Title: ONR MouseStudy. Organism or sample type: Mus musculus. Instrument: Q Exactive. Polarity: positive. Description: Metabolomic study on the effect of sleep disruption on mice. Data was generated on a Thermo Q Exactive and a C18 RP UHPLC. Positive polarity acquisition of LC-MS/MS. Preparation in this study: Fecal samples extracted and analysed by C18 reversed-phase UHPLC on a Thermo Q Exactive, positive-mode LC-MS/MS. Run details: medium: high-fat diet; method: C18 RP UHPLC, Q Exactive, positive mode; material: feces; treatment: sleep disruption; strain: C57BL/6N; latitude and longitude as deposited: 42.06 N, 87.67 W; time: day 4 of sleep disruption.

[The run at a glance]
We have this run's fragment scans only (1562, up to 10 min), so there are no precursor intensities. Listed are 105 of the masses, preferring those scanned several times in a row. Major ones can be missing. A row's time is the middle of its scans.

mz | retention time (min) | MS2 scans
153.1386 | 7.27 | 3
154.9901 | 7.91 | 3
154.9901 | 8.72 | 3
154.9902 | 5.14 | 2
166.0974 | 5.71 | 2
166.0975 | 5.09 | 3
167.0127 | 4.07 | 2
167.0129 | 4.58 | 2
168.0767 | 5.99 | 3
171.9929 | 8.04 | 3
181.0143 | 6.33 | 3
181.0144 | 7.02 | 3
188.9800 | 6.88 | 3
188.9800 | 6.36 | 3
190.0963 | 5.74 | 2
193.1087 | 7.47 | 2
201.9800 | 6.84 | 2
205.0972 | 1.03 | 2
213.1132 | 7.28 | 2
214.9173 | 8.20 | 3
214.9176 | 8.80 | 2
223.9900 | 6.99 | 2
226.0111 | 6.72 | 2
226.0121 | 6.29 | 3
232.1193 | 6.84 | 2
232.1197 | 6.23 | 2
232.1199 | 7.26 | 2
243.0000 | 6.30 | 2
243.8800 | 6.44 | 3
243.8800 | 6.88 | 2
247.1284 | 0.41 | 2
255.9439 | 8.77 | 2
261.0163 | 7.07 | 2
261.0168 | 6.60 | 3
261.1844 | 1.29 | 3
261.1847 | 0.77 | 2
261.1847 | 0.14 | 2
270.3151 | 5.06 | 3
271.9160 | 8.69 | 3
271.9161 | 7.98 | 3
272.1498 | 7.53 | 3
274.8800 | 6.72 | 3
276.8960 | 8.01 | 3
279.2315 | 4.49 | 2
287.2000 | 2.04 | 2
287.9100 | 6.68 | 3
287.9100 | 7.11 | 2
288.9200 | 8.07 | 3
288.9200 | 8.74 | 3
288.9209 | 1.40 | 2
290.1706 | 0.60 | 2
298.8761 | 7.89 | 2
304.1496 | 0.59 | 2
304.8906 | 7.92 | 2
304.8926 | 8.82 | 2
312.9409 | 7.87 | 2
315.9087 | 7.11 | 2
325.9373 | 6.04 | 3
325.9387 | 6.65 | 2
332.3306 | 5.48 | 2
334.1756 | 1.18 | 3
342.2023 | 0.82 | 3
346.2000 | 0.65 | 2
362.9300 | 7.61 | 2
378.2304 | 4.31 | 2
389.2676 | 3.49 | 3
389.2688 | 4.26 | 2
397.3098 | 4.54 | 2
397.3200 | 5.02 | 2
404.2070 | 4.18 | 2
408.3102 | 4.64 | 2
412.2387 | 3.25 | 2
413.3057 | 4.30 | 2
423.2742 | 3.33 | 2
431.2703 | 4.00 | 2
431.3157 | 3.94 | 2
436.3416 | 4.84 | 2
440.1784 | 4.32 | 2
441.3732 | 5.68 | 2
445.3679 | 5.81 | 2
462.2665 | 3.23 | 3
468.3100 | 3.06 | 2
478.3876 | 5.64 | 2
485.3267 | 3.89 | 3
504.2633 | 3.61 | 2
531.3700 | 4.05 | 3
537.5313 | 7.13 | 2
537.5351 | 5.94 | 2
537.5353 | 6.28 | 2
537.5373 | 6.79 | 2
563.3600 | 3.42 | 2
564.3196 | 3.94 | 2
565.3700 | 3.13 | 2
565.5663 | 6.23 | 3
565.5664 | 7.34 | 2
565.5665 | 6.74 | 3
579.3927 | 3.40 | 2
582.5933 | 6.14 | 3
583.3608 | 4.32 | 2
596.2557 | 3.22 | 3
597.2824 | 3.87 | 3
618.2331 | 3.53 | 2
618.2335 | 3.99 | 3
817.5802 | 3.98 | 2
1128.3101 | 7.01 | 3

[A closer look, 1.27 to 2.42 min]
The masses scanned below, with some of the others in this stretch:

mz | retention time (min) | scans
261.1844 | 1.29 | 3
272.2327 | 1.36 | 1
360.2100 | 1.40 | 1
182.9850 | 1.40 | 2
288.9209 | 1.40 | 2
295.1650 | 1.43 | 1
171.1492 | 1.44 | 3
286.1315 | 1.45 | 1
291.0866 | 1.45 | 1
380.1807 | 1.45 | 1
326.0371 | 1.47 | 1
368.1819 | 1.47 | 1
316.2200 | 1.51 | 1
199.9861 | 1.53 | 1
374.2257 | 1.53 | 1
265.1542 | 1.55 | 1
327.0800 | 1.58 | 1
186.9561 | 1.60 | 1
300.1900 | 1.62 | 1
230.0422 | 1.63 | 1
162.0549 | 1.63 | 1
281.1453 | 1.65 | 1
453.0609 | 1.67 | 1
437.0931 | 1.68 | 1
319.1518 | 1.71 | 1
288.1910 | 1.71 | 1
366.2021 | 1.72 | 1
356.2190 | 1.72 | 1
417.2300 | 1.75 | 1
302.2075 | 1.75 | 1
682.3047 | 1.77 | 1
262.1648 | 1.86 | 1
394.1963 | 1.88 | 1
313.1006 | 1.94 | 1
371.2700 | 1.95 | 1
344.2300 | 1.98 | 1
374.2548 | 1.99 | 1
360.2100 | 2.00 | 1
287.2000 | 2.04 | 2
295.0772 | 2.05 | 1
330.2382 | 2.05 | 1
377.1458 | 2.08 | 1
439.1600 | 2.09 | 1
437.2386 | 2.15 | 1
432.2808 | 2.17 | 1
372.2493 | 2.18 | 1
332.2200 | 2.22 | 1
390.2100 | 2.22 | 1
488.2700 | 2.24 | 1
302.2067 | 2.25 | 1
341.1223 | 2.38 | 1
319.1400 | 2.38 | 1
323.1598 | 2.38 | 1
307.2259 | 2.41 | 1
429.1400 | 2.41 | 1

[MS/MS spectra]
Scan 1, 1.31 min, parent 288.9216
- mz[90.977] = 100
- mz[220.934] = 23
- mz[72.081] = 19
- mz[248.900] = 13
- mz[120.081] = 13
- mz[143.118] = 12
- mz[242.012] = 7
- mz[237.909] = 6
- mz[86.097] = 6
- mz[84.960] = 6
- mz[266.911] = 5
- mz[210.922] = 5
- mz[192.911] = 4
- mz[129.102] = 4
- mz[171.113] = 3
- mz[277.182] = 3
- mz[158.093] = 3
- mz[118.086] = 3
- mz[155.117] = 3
Reads as inorganic or metal-containing ion. Estimated probability 0.80.

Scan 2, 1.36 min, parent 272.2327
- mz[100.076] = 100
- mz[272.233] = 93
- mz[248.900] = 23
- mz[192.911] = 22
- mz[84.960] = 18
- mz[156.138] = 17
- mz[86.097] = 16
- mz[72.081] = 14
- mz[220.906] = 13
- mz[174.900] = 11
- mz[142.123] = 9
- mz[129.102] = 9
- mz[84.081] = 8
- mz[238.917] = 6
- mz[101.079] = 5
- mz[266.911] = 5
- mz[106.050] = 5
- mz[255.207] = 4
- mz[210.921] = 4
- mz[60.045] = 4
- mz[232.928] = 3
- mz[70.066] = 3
Likely formula C14H29N3O2 ([M+H]+, ion C14H30N3O2+). Estimated probability 0.79.
Assigned peaks:
- 72.081 C4H10N+
- 84.081 C5H10N+
- 86.097 C5H12N+
- 100.076 C5H10NO+
- 129.102 C6H13N2O+
- 142.123 C8H16NO+
- 156.138 C9H18NO+
- 272.233 precursor
Candidates for C14H29N3O2 [M+H]+, with the chance of each:
- CCCCC(=O)NCCCCNCCCNC(C)=O (in silico): 0.17
- CCC(C)C(=O)NCCCCNCCCNC(C)=O (in silico): 0.03
- none of these: 0.80

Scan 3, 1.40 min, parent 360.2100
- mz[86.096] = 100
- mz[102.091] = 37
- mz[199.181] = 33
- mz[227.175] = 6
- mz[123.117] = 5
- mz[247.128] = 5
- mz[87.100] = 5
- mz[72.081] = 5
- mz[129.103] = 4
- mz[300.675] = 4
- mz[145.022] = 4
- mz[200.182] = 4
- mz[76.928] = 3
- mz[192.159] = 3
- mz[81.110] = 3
Tentatively Leu-Ile-Asp, CCC(C)C(NC(=O)C(N)CC(C)C)C(=O)NC(CC(=O)O)C(=O)O or a related isomer (C16H29N3O6, [M+H]+). Estimated probability 0.50.
Assigned peaks:
- 72.081 C4H10N+
- 86.096 C5H12N+
- 102.091 C5H12NO+
- 123.117 C9H15+
- 129.103 C6H13N2O+
- 199.181 C11H23N2O+
- 227.175 C12H23N2O2+
- 247.128 C10H19N2O5+

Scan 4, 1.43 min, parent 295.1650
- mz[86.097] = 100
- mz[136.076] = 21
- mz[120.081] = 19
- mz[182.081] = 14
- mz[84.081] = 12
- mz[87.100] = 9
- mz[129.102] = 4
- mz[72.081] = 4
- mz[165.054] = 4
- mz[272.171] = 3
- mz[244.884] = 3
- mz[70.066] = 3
Tentatively H-Leu-Tyr-OH, CC(C)CC(N)C(=O)NC(Cc1ccc(O)cc1)C(=O)O or a related isomer (C15H22N2O4, [M+H]+). Estimated probability 0.62.
Assigned peaks:
- 72.081 C4H10N+
- 84.081 C5H10N+
- 86.097 C5H12N+
- 120.081 C8H10N+
- 129.102 C6H13N2O+
- 136.076 C8H10NO+
- 182.081 C9H12NO3+

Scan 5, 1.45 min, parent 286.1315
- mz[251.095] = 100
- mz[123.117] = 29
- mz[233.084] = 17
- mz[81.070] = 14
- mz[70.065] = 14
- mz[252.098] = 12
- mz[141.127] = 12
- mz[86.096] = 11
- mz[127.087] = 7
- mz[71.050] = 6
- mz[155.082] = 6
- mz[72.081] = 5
Best ion formula, uncertain: C10H24NO6S+. Estimated probability 0.70.
Assigned peaks:
- 71.050 C4H7O+
- 81.070 C6H9+
- 123.117 C9H15+
- 141.127 C9H17O+
- 233.084 C10H17O4S+ (2 H2O + NH3 lost)
- 251.095 C10H19O5S+ (H2O + NH3 lost)

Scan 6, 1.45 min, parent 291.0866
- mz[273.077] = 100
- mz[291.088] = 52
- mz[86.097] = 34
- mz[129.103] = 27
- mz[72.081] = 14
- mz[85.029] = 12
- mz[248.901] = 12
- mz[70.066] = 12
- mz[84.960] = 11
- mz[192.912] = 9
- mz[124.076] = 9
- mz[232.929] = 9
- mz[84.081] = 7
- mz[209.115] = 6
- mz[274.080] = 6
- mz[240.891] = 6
Neutral losses: H2O to 273.077. Fragments with one fitting formula: 86.097 C5H12N+, 85.029 C4H5O2+, 84.081 C5H10N+, 72.081 C4H10N+, 70.066 C4H8N+. Possible markers: 86.097 (leucine or isoleucine immonium). Formula: undetermined. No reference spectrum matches.

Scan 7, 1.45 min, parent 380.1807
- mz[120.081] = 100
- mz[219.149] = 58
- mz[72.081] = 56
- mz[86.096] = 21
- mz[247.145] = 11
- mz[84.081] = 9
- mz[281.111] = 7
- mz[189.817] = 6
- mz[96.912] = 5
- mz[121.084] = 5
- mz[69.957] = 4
Tentatively Val-Phe-Asp, CC(C)C(N)C(=O)NC(Cc1ccccc1)C(=O)NC(CC(=O)O)C(=O)O or a related isomer (C18H25N3O6, [M+H]+). Estimated probability 0.63.
Assigned peaks:
- 72.081 C4H10N+
- 84.081 C5H10N+
- 86.096 C5H12N+
- 120.081 C8H10N+
- 219.149 C13H19N2O+
- 247.145 C14H19N2O2+

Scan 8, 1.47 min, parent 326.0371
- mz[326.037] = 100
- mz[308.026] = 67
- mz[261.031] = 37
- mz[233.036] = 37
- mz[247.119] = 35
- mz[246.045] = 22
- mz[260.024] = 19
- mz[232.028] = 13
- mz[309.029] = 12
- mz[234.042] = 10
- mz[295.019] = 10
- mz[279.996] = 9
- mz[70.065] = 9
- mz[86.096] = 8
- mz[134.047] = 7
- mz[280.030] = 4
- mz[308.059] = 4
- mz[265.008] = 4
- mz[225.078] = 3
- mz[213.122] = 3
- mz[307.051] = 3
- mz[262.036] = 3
Likely Urothion, CSc1c(C(O)CO)sc2nc3nc(N)[nH]c(=O)c3nc12 (C11H11N5O3S2, [M+H]+). Estimated probability 0.75.
Assigned peaks:
- 70.065 C4H8N+
- 232.028 C9H6N5OS+ (C2H6O2S lost)
- 246.045 C10H8N5OS+ (CH4O2S lost)
- 260.024 C10H6N5O2S+
- 261.031 C10H7N5O2S+•
- 279.996 C9H6N5O2S2+ (C2H6O lost)
- 280.030 C10H10N5OS2+ (CH2O2 lost)
- 295.019 C10H9N5O2S2+•
- 308.026 C11H10N5O2S2+ (H2O lost)
- 326.037 precursor
Candidates for C11H11N5O3S2 [M+H]+, with the chance of each:
- Urothion, CSc1c(C(O)CO)sc2nc3nc(N)[nH]c(=O)c3nc12: 0.75
- none of these: 0.25

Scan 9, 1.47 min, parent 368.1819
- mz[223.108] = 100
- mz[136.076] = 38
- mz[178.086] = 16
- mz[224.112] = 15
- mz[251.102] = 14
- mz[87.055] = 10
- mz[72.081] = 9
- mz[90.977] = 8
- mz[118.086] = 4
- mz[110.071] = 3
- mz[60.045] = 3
[M+H]+ of C17H25N3O6; probably Ser-Tyr-Val, CC(C)C(NC(=O)C(Cc1ccc(O)cc1)NC(=O)C(N)CO)C(=O)O or a near isomer. Estimated probability 0.74.
Assigned peaks:
- 72.081 C4H10N+
- 87.055 C3H7N2O+
- 136.076 C8H10NO+
- 178.086 C10H12NO2+
- 223.108 C11H15N2O3+
- 251.102 C12H15N2O4+

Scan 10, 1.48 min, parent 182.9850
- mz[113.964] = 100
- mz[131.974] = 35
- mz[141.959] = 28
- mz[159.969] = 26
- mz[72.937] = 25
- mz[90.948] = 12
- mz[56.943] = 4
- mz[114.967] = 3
Reads as inorganic or metal-containing ion. Estimated probability 0.80.

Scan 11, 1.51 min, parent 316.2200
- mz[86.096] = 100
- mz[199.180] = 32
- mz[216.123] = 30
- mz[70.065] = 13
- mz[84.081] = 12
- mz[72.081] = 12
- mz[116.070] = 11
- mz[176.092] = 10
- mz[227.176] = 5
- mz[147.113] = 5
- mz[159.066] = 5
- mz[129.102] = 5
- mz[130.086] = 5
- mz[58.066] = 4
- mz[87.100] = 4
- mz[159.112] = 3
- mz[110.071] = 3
Fragments with one fitting formula: 116.070 C5H10NO2+, 86.096 C5H12N+, 84.081 C5H10N+, 72.081 C4H10N+, 70.065 C4H8N+. Possible markers: 86.096 (leucine or isoleucine immonium). Formula: undetermined. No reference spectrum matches.

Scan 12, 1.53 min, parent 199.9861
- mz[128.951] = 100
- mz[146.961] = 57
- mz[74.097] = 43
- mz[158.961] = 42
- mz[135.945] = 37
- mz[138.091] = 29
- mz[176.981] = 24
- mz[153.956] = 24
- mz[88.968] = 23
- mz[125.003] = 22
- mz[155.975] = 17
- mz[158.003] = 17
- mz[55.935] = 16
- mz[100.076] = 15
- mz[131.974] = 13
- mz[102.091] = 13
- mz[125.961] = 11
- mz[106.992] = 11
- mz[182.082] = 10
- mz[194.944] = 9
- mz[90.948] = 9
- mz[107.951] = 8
Reads as inorganic or metal-containing ion. Estimated probability 0.80.

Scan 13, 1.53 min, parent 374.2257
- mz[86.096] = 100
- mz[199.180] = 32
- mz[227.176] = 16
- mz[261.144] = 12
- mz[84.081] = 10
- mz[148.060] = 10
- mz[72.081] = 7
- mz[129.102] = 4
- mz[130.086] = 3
Tentatively Ile-Ile-Glu, CCC(C)C(N)C(=O)NC(C(=O)NC(CCC(=O)O)C(=O)O)C(C)CC or a related isomer (C17H31N3O6, [M+H]+). Estimated probability 0.51.
Assigned peaks:
- 72.081 C4H10N+
- 84.081 C5H10N+
- 86.096 C5H12N+
- 148.060 C5H10NO4+
- 199.180 C11H23N2O+
- 227.176 C12H23N2O2+
- 261.144 C11H21N2O5+
Candidates for C17H31N3O6 [M+H]+, with the chance of each:
- Ile-Ile-Glu, CCC(C)C(N)C(=O)NC(C(=O)NC(CCC(=O)O)C(=O)O)C(C)CC: 0.17
- Leu-Leu-Glu, CC(C)CC(N)C(=O)NC(CC(C)C)C(=O)NC(CCC(=O)O)C(=O)O: 0.10
- Ile-Leu-Glu, CCC(C)C(N)C(=O)NC(CC(C)C)C(=O)NC(CCC(=O)O)C(=O)O: 0.07
- Leu-Ile-Glu, CCC(C)C(NC(=O)C(N)CC(C)C)C(=O)NC(CCC(=O)O)C(=O)O: 0.05
- none of these: 0.61

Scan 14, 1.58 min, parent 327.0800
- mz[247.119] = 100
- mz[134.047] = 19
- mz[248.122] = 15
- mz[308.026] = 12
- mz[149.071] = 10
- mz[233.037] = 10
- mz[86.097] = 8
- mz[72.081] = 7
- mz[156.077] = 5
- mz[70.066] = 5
Fragments with one fitting formula: 86.097 C5H12N+, 72.081 C4H10N+. Formula: undetermined. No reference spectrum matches.

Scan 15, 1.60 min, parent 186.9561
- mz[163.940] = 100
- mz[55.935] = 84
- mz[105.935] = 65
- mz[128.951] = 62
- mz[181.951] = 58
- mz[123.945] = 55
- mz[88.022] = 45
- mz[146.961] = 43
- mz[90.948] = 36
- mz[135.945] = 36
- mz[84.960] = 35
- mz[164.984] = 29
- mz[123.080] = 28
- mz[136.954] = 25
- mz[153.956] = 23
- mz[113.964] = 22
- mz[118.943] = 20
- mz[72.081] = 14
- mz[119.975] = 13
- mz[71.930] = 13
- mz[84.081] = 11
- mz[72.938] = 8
Reads as inorganic or metal-containing ion. Estimated probability 0.80.

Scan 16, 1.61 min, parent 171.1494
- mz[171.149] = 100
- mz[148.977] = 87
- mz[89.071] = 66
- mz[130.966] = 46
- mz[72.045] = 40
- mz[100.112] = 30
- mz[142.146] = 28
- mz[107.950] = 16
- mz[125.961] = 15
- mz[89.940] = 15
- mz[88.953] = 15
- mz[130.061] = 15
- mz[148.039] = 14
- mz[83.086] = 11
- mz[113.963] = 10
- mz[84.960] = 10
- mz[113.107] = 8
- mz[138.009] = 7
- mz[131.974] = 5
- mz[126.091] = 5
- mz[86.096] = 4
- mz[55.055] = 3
Likely formula C9H18N2O ([M+H]+, ion C9H19N2O+).

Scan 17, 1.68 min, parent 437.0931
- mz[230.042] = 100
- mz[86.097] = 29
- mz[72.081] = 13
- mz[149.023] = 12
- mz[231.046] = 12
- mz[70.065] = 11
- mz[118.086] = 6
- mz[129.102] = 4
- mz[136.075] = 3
Fragments with one fitting formula: 118.086 C5H12NO2+, 86.097 C5H12N+, 72.081 C4H10N+, 70.065 C4H8N+. Possible markers: 86.097 (leucine or isoleucine immonium). Tentative formulas, best first: C17H17N4O10+ 0.22. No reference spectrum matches.

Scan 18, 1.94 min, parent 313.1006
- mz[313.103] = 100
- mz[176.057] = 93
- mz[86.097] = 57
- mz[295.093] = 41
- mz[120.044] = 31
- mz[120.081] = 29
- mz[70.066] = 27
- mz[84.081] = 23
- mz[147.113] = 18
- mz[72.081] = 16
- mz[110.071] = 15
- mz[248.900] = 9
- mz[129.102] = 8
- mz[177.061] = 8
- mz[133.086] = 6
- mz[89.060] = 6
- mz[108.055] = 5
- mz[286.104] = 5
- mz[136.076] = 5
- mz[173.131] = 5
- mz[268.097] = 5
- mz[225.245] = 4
Fragments with one fitting formula: 147.113 C6H15N2O2+, 136.076 C8H10NO+, 120.081 C8H10N+, 89.060 C4H9O2+, 86.097 C5H12N+, 84.081 C5H10N+, 72.081 C4H10N+, 70.066 C4H8N+. Possible markers: 120.081 (phenylalanine immonium), 86.097 (leucine or isoleucine immonium), 84.081 (lysine or pipecolate immonium). Formula: undetermined. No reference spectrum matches.

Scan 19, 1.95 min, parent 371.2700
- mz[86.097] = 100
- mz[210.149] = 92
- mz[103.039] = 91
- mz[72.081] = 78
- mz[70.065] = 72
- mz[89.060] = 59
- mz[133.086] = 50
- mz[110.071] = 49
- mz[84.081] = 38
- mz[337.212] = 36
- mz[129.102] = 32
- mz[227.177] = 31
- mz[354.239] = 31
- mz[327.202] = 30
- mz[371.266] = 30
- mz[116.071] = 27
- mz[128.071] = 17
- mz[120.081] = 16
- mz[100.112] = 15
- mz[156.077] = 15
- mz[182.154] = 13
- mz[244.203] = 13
Fragments with one fitting formula: 133.086 C6H13O3+, 120.081 C8H10N+, 116.071 C5H10NO2+, 103.039 C4H7O3+, 100.112 C6H14N+, 89.060 C4H9O2+, 86.097 C5H12N+, 84.081 C5H10N+, 72.081 C4H10N+, 70.065 C4H8N+. Possible markers: 133.086 (polyethylene glycol unit), 120.081 (phenylalanine immonium), 89.060 (polyethylene glycol unit). Formula: undetermined. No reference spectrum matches.

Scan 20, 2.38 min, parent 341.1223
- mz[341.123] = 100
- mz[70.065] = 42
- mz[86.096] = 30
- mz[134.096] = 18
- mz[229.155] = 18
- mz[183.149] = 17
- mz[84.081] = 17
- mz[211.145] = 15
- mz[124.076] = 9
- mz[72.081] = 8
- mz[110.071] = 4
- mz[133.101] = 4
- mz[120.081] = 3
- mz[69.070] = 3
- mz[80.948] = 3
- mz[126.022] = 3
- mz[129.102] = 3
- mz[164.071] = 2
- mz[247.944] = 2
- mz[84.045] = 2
Fragments with one fitting formula: 134.096 C9H12N+, 133.101 C10H13+, 120.081 C8H10N+, 86.096 C5H12N+, 84.081 C5H10N+, 84.045 C4H6NO+, 72.081 C4H10N+, 70.065 C4H8N+, 69.070 C5H9+. Possible markers: 86.096 (leucine or isoleucine immonium), 84.081 (lysine or pipecolate immonium), 70.065 (proline immonium). Formula: undetermined. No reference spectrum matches.

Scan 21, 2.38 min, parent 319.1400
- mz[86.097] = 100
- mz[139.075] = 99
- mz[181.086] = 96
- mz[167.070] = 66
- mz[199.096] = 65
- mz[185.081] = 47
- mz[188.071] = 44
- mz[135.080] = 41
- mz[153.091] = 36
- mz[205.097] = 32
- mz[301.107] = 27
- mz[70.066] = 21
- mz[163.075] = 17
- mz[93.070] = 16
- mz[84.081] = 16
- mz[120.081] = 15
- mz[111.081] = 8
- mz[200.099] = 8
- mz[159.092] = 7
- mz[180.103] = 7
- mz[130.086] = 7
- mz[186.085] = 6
Fragments with one fitting formula: 120.081 C8H10N+, 93.070 C7H9+, 86.097 C5H12N+, 84.081 C5H10N+, 70.066 C4H8N+. Possible markers: 86.097 (leucine or isoleucine immonium), 84.081 (lysine or pipecolate immonium), 70.066 (proline immonium). Tentative formulas, best first: C15H19N4O4+ 0.27. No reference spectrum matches.

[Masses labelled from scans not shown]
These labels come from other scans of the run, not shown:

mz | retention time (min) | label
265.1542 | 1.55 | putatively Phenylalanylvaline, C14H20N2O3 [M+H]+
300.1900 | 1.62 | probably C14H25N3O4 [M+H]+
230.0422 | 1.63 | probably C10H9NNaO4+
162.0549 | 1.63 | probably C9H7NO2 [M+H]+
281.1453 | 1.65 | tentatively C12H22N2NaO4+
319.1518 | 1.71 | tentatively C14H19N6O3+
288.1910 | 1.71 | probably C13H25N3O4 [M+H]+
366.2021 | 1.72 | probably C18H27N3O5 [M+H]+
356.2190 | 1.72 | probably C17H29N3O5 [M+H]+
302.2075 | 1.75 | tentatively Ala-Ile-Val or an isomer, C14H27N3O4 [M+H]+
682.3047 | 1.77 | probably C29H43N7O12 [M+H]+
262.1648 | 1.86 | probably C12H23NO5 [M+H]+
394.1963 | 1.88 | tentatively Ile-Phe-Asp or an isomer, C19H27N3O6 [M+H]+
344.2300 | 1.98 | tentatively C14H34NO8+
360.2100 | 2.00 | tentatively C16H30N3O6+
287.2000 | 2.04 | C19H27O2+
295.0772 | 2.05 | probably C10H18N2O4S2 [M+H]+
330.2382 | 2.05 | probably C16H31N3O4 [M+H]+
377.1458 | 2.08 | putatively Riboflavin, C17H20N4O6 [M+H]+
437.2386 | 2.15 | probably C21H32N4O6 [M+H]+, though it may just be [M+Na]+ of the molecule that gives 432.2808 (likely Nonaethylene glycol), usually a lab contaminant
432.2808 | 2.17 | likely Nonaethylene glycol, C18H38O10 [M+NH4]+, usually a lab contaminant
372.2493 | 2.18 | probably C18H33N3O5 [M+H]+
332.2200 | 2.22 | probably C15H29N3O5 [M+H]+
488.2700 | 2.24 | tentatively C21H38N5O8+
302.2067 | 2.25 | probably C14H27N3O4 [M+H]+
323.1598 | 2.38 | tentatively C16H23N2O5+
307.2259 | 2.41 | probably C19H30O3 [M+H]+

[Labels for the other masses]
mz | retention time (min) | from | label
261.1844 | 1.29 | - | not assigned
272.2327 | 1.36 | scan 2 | probably C14H29N3O2 [M+H]+
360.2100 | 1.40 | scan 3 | tentatively Leu-Ile-Asp or an isomer, C16H29N3O6 [M+H]+
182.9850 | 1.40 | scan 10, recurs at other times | probably an inorganic or metal-containing ion (perhaps background, or a peak's tail)
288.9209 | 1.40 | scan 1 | probably an inorganic or metal-containing ion
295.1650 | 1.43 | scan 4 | tentatively H-Leu-Tyr-OH or an isomer, C15H22N2O4 [M+H]+
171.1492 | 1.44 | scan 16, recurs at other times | probably C9H18N2O [M+H]+ (perhaps background, or a peak's tail)
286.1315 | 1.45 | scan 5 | tentatively C10H24NO6S+
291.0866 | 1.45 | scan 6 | not assigned
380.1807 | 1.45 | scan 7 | tentatively Val-Phe-Asp or an isomer, C18H25N3O6 [M+H]+
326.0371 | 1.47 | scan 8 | likely Urothion, C11H11N5O3S2 [M+H]+
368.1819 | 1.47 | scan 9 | likely Ser-Tyr-Val or an isomer, C17H25N3O6 [M+H]+
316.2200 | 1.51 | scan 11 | not assigned
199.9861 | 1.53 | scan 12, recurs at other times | probably an inorganic or metal-containing ion (perhaps background, or a peak's tail)
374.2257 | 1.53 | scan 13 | tentatively Ile-Ile-Glu or an isomer, C17H31N3O6 [M+H]+
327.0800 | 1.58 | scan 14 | not assigned
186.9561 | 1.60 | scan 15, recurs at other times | probably an inorganic or metal-containing ion (perhaps background, or a peak's tail)
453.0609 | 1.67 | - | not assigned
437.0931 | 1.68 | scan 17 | not assigned
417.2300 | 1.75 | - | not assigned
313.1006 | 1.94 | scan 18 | not assigned
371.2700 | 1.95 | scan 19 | not assigned
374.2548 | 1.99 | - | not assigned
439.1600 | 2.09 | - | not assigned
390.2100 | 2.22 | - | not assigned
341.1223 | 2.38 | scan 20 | not assigned
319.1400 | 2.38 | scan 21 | not assigned
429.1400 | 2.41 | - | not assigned